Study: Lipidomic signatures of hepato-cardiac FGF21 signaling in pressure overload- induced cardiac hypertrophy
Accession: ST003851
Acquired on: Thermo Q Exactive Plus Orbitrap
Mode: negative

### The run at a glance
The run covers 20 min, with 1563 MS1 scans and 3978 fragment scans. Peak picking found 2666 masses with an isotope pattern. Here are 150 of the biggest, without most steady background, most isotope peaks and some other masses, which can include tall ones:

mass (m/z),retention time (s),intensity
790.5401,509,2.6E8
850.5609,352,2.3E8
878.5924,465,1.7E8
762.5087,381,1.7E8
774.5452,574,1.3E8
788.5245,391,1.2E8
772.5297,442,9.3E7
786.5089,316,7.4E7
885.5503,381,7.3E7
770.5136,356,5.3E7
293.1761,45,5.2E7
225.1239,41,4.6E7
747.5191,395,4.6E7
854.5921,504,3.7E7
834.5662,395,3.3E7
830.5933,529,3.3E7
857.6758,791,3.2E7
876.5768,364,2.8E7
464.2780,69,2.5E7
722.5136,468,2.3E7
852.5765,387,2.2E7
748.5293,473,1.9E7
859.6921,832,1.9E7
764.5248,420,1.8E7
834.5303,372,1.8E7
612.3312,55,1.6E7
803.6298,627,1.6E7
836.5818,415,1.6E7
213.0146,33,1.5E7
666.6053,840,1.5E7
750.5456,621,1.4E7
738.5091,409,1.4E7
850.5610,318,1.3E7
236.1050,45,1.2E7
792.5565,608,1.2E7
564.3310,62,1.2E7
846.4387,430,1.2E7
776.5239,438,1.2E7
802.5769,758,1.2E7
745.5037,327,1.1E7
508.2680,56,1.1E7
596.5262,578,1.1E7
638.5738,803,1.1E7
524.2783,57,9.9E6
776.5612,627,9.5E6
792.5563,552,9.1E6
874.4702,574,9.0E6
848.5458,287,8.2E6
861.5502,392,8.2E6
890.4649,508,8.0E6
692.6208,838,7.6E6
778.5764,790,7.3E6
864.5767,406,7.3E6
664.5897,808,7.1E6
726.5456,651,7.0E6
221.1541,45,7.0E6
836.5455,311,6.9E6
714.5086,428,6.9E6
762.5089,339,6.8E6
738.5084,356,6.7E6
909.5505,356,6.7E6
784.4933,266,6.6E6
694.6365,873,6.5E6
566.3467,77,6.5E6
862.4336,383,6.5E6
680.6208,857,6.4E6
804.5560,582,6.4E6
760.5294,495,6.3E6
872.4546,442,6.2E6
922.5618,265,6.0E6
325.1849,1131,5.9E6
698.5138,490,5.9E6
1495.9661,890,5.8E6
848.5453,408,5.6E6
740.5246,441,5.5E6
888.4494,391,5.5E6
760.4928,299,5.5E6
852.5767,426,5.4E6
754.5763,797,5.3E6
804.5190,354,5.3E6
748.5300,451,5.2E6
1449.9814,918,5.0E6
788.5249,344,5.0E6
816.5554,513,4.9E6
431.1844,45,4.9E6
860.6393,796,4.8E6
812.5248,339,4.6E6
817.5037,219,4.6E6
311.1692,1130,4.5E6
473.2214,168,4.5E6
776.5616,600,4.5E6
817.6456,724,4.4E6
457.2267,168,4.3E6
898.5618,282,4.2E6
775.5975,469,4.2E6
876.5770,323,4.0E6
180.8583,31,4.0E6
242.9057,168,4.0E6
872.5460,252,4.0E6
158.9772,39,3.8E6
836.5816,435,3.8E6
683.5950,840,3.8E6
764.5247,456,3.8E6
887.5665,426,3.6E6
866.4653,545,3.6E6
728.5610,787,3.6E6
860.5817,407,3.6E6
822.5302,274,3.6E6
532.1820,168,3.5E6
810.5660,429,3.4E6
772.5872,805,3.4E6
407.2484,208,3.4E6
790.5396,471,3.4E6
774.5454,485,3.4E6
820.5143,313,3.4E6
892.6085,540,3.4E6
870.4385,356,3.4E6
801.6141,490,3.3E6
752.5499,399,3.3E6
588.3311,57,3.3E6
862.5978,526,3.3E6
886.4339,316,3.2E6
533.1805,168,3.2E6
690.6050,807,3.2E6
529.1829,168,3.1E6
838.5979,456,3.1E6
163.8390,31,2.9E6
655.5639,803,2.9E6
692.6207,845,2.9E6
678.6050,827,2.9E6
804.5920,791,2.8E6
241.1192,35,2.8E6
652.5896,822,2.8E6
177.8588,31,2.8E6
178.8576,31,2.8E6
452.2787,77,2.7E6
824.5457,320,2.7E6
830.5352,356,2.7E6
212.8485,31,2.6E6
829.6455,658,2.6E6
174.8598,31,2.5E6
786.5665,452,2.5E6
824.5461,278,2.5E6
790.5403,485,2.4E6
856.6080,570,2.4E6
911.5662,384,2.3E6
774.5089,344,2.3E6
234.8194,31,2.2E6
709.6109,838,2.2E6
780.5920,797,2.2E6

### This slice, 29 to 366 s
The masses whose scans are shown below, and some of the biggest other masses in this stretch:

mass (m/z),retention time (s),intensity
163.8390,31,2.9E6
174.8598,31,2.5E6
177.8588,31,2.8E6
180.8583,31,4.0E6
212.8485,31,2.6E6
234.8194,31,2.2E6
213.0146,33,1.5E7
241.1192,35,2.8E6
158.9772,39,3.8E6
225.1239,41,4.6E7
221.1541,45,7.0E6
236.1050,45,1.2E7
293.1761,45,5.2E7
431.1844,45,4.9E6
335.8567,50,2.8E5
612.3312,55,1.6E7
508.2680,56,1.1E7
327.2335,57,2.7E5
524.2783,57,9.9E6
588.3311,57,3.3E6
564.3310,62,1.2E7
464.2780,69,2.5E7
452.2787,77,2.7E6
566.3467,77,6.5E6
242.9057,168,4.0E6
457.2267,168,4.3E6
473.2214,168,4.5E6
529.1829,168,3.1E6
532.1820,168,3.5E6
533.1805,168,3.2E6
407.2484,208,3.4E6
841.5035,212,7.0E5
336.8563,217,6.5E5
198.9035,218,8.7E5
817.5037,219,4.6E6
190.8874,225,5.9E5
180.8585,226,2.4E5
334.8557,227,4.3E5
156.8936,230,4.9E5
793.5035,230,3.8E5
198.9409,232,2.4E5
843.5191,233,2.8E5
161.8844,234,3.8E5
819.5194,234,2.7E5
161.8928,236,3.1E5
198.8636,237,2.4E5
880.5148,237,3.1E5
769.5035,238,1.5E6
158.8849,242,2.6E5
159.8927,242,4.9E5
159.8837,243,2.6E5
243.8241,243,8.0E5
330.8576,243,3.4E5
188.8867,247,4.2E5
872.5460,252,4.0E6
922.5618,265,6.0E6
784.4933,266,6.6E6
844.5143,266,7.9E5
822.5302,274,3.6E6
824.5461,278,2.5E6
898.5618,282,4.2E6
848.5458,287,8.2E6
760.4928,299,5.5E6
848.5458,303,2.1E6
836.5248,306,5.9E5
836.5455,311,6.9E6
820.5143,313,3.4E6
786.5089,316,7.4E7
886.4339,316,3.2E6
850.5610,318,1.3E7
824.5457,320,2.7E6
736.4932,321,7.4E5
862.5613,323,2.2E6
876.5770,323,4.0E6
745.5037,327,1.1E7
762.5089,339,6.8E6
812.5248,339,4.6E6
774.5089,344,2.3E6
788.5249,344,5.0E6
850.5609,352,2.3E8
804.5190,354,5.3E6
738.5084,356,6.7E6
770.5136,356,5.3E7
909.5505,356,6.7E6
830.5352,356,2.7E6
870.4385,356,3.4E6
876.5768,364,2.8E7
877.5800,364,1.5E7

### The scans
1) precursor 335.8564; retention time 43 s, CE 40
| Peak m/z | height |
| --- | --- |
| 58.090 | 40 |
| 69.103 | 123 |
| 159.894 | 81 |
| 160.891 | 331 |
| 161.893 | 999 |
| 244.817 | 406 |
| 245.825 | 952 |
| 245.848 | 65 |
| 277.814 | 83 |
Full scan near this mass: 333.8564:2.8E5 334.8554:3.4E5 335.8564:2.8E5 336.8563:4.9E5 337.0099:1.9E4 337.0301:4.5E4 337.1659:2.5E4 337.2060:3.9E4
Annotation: Likely inorganic or metal-containing ion. (p = 0.80)

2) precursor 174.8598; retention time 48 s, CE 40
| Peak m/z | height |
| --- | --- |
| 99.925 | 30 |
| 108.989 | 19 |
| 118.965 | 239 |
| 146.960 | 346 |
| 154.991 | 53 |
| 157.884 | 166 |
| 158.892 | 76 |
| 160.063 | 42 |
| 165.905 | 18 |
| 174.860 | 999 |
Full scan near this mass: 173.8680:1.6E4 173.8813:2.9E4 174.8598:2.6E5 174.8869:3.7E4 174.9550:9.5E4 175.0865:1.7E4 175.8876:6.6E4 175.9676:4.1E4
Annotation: Likely inorganic or metal-containing ion. (p = 0.80)

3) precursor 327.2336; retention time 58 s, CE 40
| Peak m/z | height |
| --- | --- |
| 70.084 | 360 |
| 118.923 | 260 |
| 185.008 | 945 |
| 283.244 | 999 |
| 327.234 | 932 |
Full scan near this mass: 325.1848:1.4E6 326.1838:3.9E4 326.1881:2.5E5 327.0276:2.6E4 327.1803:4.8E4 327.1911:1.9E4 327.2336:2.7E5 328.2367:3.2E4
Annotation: Tentative composition C22H31O2-. May be an in-source fragment.

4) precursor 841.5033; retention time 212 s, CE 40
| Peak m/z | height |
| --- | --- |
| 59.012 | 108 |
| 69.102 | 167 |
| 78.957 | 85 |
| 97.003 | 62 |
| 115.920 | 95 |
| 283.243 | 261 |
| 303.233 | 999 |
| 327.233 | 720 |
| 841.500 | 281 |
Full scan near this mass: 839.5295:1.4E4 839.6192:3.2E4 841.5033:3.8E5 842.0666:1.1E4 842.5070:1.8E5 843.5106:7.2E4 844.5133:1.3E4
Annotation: Ion formula C48H74O10P-; adduct and structure open. (p = 1.00). Class: Glycerophospholipids.
Peak assignments:
- m/z 283.243 C21H31-
- m/z 303.233 C20H31O2-
- m/z 327.233 C22H31O2-
- m/z 841.500 C48H74O10P- precursor

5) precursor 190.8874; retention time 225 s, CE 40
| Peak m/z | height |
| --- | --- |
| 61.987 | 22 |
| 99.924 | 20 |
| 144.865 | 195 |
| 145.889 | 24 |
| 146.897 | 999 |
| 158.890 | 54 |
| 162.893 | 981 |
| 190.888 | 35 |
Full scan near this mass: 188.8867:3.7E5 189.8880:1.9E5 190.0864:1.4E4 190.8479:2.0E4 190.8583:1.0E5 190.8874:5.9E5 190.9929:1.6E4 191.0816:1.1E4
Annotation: Likely inorganic or metal-containing ion. (p = 0.80)

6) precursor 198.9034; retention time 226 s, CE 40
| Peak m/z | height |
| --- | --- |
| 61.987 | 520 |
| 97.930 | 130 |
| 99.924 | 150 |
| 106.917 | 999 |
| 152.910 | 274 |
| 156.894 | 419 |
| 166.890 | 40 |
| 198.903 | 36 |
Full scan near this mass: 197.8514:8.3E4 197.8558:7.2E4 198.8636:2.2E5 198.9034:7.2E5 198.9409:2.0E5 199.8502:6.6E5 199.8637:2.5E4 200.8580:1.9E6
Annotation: Likely inorganic or metal-containing ion. (p = 0.80)

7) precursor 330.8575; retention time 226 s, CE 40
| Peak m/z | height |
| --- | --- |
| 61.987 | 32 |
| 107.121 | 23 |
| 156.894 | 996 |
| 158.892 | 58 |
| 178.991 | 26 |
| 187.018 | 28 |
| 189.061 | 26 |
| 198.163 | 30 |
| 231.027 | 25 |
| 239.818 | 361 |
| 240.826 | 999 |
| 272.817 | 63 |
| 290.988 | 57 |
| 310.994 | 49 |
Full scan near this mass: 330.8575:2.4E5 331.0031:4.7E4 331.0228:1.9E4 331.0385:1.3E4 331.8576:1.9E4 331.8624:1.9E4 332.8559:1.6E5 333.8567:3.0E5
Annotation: Likely inorganic or metal-containing ion. (p = 0.80)

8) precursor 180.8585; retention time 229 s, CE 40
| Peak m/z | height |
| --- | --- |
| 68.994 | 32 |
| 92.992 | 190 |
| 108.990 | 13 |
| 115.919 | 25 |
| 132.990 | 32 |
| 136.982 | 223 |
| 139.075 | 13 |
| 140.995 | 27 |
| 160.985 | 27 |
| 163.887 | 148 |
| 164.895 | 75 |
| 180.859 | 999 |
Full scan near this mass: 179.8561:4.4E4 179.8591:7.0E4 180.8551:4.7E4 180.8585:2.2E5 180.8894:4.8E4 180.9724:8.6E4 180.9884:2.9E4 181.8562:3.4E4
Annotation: Likely inorganic or metal-containing ion. (p = 0.80) The spectrum may be mixed.

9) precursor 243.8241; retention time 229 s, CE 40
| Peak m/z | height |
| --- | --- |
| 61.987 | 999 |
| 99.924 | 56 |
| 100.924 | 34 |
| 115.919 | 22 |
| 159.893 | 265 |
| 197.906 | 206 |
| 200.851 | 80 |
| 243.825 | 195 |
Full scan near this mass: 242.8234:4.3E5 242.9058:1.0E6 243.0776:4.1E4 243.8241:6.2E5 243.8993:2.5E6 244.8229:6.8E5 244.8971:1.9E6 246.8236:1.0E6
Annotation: Likely inorganic or metal-containing ion. (p = 0.80) The spectrum may be mixed.

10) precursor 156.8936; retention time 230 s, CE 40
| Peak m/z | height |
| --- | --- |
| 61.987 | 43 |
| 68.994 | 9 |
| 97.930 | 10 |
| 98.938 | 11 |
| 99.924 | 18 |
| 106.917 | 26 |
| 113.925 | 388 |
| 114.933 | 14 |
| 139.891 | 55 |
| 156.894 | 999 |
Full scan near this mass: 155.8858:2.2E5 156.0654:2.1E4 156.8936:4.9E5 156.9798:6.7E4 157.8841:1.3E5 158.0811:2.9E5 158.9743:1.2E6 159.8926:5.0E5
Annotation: Likely inorganic or metal-containing ion. (p = 0.80)

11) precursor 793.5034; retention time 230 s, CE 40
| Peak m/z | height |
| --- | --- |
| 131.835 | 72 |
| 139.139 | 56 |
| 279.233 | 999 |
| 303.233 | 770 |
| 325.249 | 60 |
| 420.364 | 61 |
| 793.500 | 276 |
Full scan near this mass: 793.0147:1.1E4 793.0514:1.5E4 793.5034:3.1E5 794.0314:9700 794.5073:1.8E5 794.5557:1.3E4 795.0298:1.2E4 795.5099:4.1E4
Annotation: Likely formula C44H75O10P ([M-H]-, ion C44H74O10P-). (p = 0.95).
Peak assignments:
- m/z 279.233 C18H31O2-
- m/z 303.233 C20H31O2-
- m/z 793.500 C44H74O10P- precursor

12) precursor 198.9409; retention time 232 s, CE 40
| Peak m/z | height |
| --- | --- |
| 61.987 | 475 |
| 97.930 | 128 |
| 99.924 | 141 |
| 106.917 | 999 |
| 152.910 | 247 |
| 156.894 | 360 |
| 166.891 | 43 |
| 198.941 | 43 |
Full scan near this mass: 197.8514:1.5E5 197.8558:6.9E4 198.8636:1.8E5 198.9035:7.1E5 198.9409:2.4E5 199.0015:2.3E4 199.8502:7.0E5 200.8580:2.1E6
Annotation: Likely inorganic or metal-containing ion. (p = 0.80) The spectrum may be mixed.

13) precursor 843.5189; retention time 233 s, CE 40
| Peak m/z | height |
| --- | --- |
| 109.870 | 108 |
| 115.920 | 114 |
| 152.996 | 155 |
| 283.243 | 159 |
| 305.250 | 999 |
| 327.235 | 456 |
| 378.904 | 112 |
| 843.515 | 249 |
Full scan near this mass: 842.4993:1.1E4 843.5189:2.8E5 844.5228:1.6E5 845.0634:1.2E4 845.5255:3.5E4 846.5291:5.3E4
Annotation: Ion formula C48H76O10P-; adduct and structure open.

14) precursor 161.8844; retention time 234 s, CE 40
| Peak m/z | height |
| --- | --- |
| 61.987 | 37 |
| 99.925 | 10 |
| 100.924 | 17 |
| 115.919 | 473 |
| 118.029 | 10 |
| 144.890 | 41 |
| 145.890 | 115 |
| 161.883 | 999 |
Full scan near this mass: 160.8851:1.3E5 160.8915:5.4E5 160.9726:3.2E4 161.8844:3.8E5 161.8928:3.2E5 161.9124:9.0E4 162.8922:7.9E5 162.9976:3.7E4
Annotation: Likely inorganic or metal-containing ion. (p = 0.80) The spectrum may be mixed.

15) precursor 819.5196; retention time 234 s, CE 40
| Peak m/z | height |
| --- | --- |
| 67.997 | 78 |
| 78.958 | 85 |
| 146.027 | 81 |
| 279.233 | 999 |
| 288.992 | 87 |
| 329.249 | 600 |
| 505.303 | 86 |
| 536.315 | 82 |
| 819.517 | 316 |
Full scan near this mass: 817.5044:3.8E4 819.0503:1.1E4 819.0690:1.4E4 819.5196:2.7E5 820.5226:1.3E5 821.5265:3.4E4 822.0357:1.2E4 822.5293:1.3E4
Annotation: Tentative composition C46H76O10P-. (p = 0.75).
Peak assignments:
- m/z 279.233 C18H31O2-
- m/z 329.249 C22H33O2-
- m/z 819.517 C46H76O10P- precursor

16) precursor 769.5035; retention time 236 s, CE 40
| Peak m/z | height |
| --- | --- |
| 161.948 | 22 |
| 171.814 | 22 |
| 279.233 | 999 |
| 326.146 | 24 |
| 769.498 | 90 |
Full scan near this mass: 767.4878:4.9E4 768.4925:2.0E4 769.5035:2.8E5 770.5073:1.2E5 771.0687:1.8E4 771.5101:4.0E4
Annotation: Likely formula C42H75O10P ([M-H]-, ion C42H74O10P-). (p = 0.85). Class: Glycerophospholipids.
Peak assignments:
- m/z 279.233 C18H31O2-
- m/z 769.498 C42H74O10P- precursor

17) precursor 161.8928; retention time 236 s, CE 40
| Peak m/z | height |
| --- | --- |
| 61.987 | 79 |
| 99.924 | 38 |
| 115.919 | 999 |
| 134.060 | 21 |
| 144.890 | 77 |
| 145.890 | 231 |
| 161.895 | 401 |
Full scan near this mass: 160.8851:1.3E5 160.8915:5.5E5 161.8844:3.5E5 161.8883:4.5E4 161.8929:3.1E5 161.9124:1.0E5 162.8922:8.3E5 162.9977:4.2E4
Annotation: Likely inorganic or metal-containing ion. (p = 0.80) The spectrum may be mixed.

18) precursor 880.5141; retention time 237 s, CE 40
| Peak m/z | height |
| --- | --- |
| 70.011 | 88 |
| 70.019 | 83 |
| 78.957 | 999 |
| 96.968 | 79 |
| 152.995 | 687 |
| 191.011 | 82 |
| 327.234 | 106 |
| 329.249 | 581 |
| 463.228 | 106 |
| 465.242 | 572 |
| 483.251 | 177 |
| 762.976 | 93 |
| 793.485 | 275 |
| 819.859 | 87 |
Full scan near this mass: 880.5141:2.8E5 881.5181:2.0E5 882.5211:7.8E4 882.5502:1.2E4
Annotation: Lipid: PS 22:5_22:6 (C50H76NO10P, [M-H]-). Double-bond positions are not determined.
Peak assignments:
- m/z 152.995 C3H6O5P-
- m/z 191.011 C6H8O5P-
- m/z 329.249 C22H33O2-
- m/z 463.228 C32H31O3-
- m/z 465.242 C32H33O3-
- m/z 483.251 C25H40O7P-

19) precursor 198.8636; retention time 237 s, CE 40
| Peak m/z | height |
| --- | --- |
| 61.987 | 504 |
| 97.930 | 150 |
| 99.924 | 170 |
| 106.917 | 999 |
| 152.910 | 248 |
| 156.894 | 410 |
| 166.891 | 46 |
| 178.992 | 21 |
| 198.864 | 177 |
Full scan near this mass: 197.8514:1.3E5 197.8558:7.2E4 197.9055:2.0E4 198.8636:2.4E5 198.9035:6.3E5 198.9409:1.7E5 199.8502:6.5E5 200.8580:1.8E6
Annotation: Likely inorganic or metal-containing ion. (p = 0.80) The spectrum may be mixed.

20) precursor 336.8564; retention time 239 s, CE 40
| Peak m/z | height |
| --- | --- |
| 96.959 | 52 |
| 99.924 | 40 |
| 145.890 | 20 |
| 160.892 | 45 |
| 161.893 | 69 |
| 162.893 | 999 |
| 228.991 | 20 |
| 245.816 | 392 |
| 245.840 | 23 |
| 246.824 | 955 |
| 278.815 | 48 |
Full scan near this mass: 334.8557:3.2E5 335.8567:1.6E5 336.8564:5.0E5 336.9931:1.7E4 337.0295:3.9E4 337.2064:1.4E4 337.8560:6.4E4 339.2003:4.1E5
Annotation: Likely inorganic or metal-containing ion. (p = 0.80)

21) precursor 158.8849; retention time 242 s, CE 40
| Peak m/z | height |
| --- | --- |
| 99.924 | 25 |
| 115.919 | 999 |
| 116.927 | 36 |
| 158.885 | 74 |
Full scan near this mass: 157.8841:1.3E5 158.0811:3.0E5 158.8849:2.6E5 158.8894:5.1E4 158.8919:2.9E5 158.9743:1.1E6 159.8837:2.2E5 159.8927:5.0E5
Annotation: Likely inorganic or metal-containing ion. (p = 0.80) The spectrum may be mixed.

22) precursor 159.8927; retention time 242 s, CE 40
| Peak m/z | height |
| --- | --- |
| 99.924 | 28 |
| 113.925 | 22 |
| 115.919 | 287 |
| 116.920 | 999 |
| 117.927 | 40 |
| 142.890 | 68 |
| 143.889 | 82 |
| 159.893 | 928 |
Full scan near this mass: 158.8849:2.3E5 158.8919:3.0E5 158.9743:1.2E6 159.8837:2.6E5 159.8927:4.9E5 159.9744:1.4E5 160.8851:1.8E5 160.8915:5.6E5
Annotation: Likely inorganic or metal-containing ion. (p = 0.80)

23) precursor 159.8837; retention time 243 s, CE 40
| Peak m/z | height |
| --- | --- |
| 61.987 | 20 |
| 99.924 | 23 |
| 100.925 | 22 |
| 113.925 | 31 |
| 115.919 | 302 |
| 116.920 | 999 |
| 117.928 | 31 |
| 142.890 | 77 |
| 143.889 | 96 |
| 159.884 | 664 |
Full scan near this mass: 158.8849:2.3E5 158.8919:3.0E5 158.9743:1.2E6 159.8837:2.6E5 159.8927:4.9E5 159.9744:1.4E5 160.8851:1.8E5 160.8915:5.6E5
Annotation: Likely inorganic or metal-containing ion. (p = 0.80) The spectrum may be mixed.

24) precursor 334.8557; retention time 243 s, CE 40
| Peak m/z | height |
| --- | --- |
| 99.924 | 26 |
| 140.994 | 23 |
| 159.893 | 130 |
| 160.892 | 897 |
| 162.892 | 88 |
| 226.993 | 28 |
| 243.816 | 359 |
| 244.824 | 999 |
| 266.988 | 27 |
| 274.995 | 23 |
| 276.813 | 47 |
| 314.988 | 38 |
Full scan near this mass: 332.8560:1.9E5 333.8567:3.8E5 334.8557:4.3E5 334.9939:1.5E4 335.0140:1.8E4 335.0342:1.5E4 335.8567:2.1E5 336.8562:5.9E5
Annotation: Likely inorganic or metal-containing ion. (p = 0.80)

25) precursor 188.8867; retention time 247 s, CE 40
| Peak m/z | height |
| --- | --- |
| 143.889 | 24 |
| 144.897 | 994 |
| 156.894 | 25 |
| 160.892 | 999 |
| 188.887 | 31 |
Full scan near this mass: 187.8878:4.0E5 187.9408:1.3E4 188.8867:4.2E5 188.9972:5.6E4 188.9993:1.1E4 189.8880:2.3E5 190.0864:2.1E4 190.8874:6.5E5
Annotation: Likely inorganic or metal-containing ion. (p = 0.80)

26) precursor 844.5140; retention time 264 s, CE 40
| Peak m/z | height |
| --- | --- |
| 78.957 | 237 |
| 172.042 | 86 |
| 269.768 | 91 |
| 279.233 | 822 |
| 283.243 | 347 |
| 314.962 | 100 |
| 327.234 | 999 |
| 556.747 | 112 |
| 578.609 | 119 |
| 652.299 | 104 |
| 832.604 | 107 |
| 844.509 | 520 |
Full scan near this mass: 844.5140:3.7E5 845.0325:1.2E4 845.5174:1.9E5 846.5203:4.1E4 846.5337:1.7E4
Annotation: Lipid PE 40:9 (C45H72NO8P, [M+CH3COO]-); chains and positions are not fixed. This ion alone may not settle the call. (p = 0.91).
Peak assignments:
- m/z 279.233 C18H31O2-
- m/z 283.243 C21H31-
- m/z 327.234 C22H31O2-
- m/z 844.509 C47H75NO10P- precursor

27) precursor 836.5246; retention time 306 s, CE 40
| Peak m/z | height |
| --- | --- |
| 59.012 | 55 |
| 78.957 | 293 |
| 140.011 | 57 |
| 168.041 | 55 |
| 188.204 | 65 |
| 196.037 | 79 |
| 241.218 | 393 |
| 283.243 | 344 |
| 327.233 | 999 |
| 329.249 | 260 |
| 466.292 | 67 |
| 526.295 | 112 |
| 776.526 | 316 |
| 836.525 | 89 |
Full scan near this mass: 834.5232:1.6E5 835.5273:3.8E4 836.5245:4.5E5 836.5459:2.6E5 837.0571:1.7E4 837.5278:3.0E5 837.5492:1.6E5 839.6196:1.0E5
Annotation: The fragments point to phosphatidylethanolamine: PE 22:5_22:6, C49H76NO8P, [M-H]-.
Peak assignments:
- m/z 196.037 C5H11NO5P-
- m/z 241.218 C15H29O2-
- m/z 283.243 C21H31-
- m/z 327.233 C22H31O2-
- m/z 329.249 C22H33O2-
- m/z 526.295 C34H40NO4-
- m/z 836.525 C49H75NO8P- precursor

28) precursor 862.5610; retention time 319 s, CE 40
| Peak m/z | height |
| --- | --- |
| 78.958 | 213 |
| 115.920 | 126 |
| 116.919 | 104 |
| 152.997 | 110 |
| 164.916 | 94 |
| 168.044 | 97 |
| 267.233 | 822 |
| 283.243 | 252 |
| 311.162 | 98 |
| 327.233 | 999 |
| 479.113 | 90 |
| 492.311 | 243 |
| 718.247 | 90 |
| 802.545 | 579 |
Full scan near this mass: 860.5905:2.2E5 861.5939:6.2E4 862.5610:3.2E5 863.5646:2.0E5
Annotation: Likely formula C47H80NO8P ([M+HCOO]-, ion C48H81NO10P-). (p = 0.96).
Peak assignments:
- m/z 168.044 C4H11NO4P-
- m/z 267.233 C17H31O2-
- m/z 283.243 C21H31-
- m/z 311.162 C13H28O6P-
- m/z 327.233 C22H31O2-
- m/z 492.311 C31H42NO4-

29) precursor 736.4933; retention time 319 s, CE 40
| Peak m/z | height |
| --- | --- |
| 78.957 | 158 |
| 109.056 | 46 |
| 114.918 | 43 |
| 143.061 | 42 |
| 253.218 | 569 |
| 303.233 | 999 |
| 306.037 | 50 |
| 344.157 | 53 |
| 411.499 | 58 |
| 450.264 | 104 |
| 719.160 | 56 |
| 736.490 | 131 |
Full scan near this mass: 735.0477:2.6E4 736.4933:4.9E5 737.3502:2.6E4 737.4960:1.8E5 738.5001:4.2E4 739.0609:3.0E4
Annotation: Likely formula C41H72NO8P ([M-H]-, ion C41H71NO8P-). (p = 0.97). Class: Glycerophospholipids.
Peak assignments:
- m/z 253.218 C16H29O2-
- m/z 303.233 C20H31O2-
- m/z 450.264 C21H41NO7P-
- m/z 736.490 C41H71NO8P- precursor

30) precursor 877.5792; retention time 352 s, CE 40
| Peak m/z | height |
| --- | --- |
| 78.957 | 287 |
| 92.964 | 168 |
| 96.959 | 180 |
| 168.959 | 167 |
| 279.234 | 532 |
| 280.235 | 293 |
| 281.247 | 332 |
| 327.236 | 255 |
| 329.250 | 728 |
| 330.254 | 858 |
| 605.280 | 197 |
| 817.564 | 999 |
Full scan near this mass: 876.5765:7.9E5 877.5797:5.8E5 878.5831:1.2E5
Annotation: Ion formula C49H83NO10P-; adduct and structure open. The selected precursor is its M+1 isotope peak.

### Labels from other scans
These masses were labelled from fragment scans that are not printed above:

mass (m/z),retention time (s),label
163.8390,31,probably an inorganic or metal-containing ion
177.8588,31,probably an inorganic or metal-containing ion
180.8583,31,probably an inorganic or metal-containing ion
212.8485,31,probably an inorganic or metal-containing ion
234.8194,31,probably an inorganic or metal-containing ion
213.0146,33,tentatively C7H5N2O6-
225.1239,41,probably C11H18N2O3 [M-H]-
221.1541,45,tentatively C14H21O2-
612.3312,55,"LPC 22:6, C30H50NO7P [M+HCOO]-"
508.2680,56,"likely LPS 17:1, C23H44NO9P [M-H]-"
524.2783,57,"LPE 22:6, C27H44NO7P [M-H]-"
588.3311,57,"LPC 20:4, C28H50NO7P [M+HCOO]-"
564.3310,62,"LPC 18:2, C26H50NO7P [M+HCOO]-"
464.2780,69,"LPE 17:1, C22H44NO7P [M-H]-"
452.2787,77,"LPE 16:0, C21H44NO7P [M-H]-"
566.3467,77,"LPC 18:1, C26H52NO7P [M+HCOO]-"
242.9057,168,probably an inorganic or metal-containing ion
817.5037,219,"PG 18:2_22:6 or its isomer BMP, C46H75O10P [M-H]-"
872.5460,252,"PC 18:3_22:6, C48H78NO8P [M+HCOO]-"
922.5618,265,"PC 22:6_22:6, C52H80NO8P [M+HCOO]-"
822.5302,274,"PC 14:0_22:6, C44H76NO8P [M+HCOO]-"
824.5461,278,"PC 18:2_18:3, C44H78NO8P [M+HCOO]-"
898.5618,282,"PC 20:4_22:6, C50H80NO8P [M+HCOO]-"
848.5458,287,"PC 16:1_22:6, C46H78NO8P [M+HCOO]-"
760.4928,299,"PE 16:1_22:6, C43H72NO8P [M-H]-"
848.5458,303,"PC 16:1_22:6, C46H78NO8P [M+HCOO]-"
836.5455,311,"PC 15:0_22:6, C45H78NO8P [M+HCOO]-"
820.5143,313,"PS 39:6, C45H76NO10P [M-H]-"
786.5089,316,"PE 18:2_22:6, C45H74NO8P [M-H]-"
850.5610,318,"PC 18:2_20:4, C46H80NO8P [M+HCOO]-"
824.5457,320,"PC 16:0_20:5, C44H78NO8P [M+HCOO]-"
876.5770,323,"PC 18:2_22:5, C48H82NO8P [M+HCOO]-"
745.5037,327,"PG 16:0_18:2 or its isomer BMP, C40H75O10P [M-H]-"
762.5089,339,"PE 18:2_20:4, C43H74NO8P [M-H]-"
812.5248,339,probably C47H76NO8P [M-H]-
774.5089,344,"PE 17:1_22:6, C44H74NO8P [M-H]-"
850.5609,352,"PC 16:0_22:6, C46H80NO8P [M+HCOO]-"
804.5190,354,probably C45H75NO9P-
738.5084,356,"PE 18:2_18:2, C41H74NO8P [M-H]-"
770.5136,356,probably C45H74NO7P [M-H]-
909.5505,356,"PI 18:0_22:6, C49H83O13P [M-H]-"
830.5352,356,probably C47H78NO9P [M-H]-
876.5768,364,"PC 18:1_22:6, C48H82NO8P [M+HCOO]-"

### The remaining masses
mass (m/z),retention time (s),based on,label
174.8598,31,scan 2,probably an inorganic or metal-containing ion
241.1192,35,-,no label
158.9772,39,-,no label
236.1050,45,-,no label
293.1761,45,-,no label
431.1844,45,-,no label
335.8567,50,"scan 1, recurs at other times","probably an inorganic or metal-containing ion (perhaps background, or a peak's tail)"
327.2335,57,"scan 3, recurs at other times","tentatively C22H31O2- (perhaps background, or a peak's tail)"
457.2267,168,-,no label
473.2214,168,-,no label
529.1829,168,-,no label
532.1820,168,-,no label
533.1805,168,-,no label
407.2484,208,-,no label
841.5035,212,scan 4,C48H74O10P-
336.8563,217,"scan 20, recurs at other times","probably an inorganic or metal-containing ion (perhaps background, or a peak's tail)"
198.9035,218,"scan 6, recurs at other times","probably an inorganic or metal-containing ion (perhaps background, or a peak's tail)"
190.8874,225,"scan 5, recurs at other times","probably an inorganic or metal-containing ion (perhaps background, or a peak's tail)"
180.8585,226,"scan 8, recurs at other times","probably an inorganic or metal-containing ion (perhaps background, or a peak's tail)"
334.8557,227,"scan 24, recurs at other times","probably an inorganic or metal-containing ion (perhaps background, or a peak's tail)"
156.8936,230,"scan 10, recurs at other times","probably an inorganic or metal-containing ion (perhaps background, or a peak's tail)"
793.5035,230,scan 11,probably C44H75O10P [M-H]-
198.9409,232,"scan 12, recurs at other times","probably an inorganic or metal-containing ion (perhaps background, or a peak's tail)"
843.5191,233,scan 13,probably C48H76O10P-
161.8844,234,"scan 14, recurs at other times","probably an inorganic or metal-containing ion (perhaps background, or a peak's tail)"
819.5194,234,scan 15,tentatively C46H76O10P-
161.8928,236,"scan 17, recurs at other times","probably an inorganic or metal-containing ion (perhaps background, or a peak's tail)"
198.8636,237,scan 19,probably an inorganic or metal-containing ion
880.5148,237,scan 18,"PS 22:5_22:6, C50H76NO10P [M-H]-"
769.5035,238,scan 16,probably C42H75O10P [M-H]-
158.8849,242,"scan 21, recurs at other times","probably an inorganic or metal-containing ion (perhaps background, or a peak's tail)"
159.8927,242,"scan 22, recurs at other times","probably an inorganic or metal-containing ion (perhaps background, or a peak's tail)"
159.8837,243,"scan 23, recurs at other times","probably an inorganic or metal-containing ion (perhaps background, or a peak's tail)"
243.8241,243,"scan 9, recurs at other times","probably an inorganic or metal-containing ion (perhaps background, or a peak's tail)"
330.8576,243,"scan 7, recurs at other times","probably an inorganic or metal-containing ion (perhaps background, or a peak's tail)"
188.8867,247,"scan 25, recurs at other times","probably an inorganic or metal-containing ion (perhaps background, or a peak's tail)"
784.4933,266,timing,probably [M-H]- of the molecule that gives 844.5143 (likely PE 40:9)
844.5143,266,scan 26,"likely PE 40:9, C45H72NO8P [M+CH3COO]-"
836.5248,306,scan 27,"PE 22:5_22:6, C49H76NO8P [M-H]-"
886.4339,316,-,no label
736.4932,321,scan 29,probably C41H72NO8P [M-H]-
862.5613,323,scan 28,probably C47H80NO8P [M+HCOO]-
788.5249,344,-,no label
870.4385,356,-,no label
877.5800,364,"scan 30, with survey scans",probably an isotope peak of 876.5768

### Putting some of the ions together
- At 266 s, 2 masses probably come from one molecule, likely PE 40:9 (C45H72NO8P): 844.5143 [M+CH3COO]- and 784.4933 [M-H]-.